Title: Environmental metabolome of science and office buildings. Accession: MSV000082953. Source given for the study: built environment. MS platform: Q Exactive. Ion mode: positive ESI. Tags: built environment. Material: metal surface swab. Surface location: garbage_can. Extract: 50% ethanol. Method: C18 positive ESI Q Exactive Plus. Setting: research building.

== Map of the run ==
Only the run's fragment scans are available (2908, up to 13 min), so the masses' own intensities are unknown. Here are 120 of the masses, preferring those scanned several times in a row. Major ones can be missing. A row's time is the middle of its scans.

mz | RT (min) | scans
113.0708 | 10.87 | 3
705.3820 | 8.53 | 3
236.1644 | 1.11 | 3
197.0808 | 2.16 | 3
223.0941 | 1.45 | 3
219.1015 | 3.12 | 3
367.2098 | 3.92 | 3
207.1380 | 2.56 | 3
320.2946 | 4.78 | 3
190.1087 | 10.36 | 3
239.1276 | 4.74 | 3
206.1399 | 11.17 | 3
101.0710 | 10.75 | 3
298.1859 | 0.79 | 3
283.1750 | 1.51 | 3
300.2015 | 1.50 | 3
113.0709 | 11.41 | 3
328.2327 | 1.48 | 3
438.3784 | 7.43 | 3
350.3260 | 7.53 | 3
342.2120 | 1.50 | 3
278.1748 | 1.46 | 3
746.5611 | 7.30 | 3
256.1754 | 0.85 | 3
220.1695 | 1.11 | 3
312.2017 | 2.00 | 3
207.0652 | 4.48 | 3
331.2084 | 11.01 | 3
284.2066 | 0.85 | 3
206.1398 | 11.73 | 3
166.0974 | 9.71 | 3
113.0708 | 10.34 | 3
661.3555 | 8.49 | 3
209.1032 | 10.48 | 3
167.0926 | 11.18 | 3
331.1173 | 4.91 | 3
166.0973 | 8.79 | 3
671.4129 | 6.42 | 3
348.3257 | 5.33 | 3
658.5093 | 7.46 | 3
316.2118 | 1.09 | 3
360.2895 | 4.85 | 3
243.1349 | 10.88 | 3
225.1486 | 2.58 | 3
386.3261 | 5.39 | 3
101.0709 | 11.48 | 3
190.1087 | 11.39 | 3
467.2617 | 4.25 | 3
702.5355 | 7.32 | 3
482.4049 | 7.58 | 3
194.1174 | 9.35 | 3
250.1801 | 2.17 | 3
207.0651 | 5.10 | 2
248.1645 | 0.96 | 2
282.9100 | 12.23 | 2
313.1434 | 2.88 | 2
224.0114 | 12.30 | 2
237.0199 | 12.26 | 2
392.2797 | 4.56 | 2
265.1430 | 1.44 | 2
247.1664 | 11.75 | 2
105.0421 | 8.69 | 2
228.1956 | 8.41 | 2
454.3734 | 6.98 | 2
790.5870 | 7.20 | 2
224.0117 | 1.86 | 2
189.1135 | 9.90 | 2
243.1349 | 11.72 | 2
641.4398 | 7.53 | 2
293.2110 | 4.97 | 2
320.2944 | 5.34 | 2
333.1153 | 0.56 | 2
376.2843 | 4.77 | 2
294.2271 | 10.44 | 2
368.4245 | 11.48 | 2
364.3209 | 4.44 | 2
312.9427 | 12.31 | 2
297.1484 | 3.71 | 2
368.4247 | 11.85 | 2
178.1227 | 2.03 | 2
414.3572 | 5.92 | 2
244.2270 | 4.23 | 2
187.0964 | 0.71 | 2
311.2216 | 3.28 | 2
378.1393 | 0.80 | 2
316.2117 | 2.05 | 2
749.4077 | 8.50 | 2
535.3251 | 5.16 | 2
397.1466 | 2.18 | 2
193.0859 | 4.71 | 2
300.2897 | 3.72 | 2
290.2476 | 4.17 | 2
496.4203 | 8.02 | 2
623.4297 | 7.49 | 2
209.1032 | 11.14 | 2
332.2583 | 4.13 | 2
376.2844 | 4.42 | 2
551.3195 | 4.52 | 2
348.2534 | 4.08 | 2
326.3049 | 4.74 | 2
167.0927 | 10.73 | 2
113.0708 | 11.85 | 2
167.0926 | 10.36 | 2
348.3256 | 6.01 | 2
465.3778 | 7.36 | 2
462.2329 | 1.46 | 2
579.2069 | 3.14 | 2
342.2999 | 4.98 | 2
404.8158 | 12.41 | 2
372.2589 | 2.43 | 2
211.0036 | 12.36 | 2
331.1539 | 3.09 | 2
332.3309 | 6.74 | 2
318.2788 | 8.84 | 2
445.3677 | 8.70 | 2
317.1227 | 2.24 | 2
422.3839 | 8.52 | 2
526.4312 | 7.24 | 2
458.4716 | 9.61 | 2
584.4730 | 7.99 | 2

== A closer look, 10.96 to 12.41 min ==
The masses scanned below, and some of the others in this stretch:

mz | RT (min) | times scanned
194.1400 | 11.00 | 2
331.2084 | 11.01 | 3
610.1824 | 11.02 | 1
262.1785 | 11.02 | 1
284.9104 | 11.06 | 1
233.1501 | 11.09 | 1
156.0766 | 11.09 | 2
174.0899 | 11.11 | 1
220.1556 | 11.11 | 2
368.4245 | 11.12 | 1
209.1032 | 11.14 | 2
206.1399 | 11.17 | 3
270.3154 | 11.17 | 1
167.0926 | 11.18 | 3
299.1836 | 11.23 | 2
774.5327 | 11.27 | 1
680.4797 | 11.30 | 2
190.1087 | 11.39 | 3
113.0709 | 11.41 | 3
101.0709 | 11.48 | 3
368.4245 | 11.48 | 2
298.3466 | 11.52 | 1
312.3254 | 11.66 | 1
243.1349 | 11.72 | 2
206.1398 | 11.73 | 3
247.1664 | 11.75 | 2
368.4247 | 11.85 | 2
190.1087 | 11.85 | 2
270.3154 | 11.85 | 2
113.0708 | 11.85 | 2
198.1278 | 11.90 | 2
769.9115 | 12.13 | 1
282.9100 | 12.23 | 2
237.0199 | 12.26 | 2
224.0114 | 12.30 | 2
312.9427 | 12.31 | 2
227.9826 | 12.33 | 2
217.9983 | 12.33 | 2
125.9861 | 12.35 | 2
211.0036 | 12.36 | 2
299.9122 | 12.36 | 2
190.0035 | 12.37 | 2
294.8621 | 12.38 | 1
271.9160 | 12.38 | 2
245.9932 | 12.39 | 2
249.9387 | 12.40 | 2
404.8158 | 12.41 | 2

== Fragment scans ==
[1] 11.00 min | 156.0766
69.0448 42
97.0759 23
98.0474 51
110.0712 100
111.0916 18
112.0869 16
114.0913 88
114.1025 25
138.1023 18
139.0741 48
[M+H]+ of C6H9N3O2; best candidate, uncertain: histidine, NC(Cc1c[nH]cn1)C(=O)O.
Assigned peaks: 139.0741 C6H9N3O+• | 112.0869 C5H10N3+ (CO2 lost) | 110.0712 C5H8N3+ (CH2O2 lost) | 97.0759 C5H9N2+ (CHNO2 lost) | 69.0448 C3H5N2+ (C3H5NO2 lost)
Chance of each structure for C6H9N3O2 [M+H]+: histidine, NC(Cc1c[nH]cn1)C(=O)O (56%) | other (44%)

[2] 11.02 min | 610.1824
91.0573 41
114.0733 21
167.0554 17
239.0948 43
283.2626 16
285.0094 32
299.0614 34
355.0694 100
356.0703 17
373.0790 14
Reads as siloxane background ion.

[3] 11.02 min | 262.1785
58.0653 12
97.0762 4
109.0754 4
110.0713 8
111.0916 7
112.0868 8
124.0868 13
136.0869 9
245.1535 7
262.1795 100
Low-mass fragments fit 112.0868 C5H10N3+, 111.0916 C6H11N2+, 97.0762 C5H9N2+, 58.0653 C3H8N+.

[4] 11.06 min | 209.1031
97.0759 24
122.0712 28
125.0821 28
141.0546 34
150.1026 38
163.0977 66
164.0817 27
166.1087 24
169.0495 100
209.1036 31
Likely formula C9H12N4O2 ([M+H]+, ion C9H13N4O2+). This scan alone may not settle the call.
Assigned peaks: 209.1036 C9H13N4O2+ precursor | 164.0817 C8H10N3O+ (CH3NO lost) | 163.0977 C8H11N4+ (CH2O2 lost) | 150.1026 C8H12N3+ (CHNO2 lost) | 125.0821 C5H9N4+ (C4H4O2 lost) | 122.0712 C6H8N3+ (C3H5NO2 lost) | 97.0759 C5H9N2+

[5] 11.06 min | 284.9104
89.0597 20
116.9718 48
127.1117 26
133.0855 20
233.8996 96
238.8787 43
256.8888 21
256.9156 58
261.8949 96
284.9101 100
Reads as inorganic or metal-containing ion.

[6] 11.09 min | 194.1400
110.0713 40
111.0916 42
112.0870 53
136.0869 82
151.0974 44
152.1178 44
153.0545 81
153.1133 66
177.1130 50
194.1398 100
Ion formula probably C9H16N5+.
Assigned peaks: 194.1398 C9H16N5+ precursor | 153.1133 C7H13N4+ (C2H3N lost) | 152.1178 C8H14N3+ (CH2N2 lost) | 151.0974 C7H11N4+ (C2H5N lost) | 136.0869 C7H10N3+ (C2H6N2 lost) | 112.0870 C5H10N3+ (C4H6N2 lost) | 111.0916 C6H11N2+ (C3H5N3 lost) | 110.0713 C5H8N3+ (C4H8N2 lost)

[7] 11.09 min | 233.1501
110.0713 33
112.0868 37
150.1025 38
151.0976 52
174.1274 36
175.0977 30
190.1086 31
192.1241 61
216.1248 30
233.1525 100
Candidate ion formulas, none certain: C11H17N6+ 0.29. Low-mass fragments fit 174.1274 C12H16N+, 151.0976 C7H11N4+, 150.1025 C8H12N3+, 112.0868 C5H10N3+, 110.0713 C5H8N3+. Often a marker: 110.0713 (histidine immonium); isomers are possible.

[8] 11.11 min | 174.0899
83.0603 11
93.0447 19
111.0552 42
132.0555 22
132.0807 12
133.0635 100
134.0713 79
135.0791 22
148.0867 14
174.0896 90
Low-mass fragments fit 134.0713 C7H8N3+, 132.0807 C9H10N+, 132.0555 C7H6N3+.

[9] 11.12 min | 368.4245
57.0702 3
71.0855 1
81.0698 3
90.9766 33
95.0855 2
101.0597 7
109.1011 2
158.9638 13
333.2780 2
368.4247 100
Ion formula probably C25H54N+. This spectrum alone may not be enough to confirm it.

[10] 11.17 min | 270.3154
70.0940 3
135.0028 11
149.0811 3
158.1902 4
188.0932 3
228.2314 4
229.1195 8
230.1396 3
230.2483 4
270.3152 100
Ion formula probably C18H40N+. This spectrum alone may not be enough to confirm it.

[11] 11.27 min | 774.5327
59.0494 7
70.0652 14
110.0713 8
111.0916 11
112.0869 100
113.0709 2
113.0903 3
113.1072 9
Low-mass fragments fit 113.1072 C6H13N2+, 112.0869 C5H10N3+, 111.0916 C6H11N2+, 110.0713 C5H8N3+, 70.0652 C4H8N+, 59.0494 C3H7O+.

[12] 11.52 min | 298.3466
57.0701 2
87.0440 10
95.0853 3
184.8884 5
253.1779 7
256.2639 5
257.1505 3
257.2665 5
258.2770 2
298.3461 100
Ion formula probably C20H44N+.

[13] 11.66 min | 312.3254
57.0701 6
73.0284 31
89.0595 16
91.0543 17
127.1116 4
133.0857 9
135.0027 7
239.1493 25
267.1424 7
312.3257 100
Low-mass fragments fit 127.1116 C8H15O+, 91.0543 C7H7+, 89.0595 C4H9O2+, 73.0284 C3H5O2+, 57.0701 C4H9+. Often a marker: 91.0543 (benzyl or tropylium), 89.0595 (polyethylene glycol unit); isomers are possible.

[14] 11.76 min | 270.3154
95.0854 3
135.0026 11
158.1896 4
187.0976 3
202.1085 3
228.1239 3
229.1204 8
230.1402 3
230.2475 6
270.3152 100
Ion formula probably C18H40N+. This spectrum alone may not be enough to confirm it.

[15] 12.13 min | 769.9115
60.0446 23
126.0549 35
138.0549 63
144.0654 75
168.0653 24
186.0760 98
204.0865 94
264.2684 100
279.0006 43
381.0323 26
Low-mass fragments fit 168.0653 C8H10NO3+, 144.0654 C6H10NO3+, 138.0549 C7H8NO2+, 126.0549 C6H8NO2+, 60.0446 C2H6NO+.

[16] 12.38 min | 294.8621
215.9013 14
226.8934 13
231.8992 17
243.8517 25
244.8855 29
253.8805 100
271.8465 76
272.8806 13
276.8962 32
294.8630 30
Reads as inorganic or metal-containing ion.

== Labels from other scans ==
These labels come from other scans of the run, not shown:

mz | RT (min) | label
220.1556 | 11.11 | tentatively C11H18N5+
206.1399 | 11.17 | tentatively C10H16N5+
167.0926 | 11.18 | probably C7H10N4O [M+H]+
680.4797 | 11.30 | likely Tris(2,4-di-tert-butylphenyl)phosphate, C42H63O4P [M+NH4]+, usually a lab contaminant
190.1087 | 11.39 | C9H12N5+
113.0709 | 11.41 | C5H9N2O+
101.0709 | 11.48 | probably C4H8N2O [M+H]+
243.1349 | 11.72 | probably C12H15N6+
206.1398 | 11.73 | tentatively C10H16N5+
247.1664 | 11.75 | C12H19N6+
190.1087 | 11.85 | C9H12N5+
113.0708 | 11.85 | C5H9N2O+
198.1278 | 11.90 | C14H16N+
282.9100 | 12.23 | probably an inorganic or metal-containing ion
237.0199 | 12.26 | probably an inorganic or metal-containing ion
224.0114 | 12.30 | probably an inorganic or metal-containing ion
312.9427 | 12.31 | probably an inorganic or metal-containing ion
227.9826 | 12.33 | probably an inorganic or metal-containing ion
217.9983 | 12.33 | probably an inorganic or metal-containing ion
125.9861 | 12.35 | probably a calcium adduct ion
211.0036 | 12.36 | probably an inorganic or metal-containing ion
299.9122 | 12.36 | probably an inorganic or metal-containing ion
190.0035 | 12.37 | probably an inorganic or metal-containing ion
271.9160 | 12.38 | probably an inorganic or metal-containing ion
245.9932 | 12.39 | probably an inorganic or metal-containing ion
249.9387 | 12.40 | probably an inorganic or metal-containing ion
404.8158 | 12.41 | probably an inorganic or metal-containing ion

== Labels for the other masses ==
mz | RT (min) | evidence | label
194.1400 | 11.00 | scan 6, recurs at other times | tentatively C9H16N5+ (perhaps background, or a peak's tail)
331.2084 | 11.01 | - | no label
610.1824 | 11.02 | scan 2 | probably a siloxane background ion
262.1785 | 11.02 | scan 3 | no label
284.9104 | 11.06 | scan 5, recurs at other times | probably an inorganic or metal-containing ion (perhaps background, or a peak's tail)
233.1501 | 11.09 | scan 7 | no label
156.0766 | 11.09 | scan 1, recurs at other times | tentatively histidine, C6H9N3O2 [M+H]+ (perhaps background, or a peak's tail)
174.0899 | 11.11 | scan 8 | no label
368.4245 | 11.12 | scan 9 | tentatively C25H54N+
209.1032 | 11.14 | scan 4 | probably C9H12N4O2 [M+H]+
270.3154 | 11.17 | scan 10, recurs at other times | tentatively C18H40N+ (perhaps background, or a peak's tail)
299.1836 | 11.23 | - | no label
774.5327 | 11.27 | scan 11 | no label
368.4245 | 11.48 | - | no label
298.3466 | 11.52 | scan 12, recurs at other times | tentatively C20H44N+ (perhaps background, or a peak's tail)
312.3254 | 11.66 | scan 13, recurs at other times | no label (perhaps background, or a peak's tail)
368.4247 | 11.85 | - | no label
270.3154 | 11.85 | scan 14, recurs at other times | tentatively C18H40N+ (perhaps background, or a peak's tail)
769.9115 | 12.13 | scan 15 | no label
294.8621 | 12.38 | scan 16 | probably an inorganic or metal-containing ion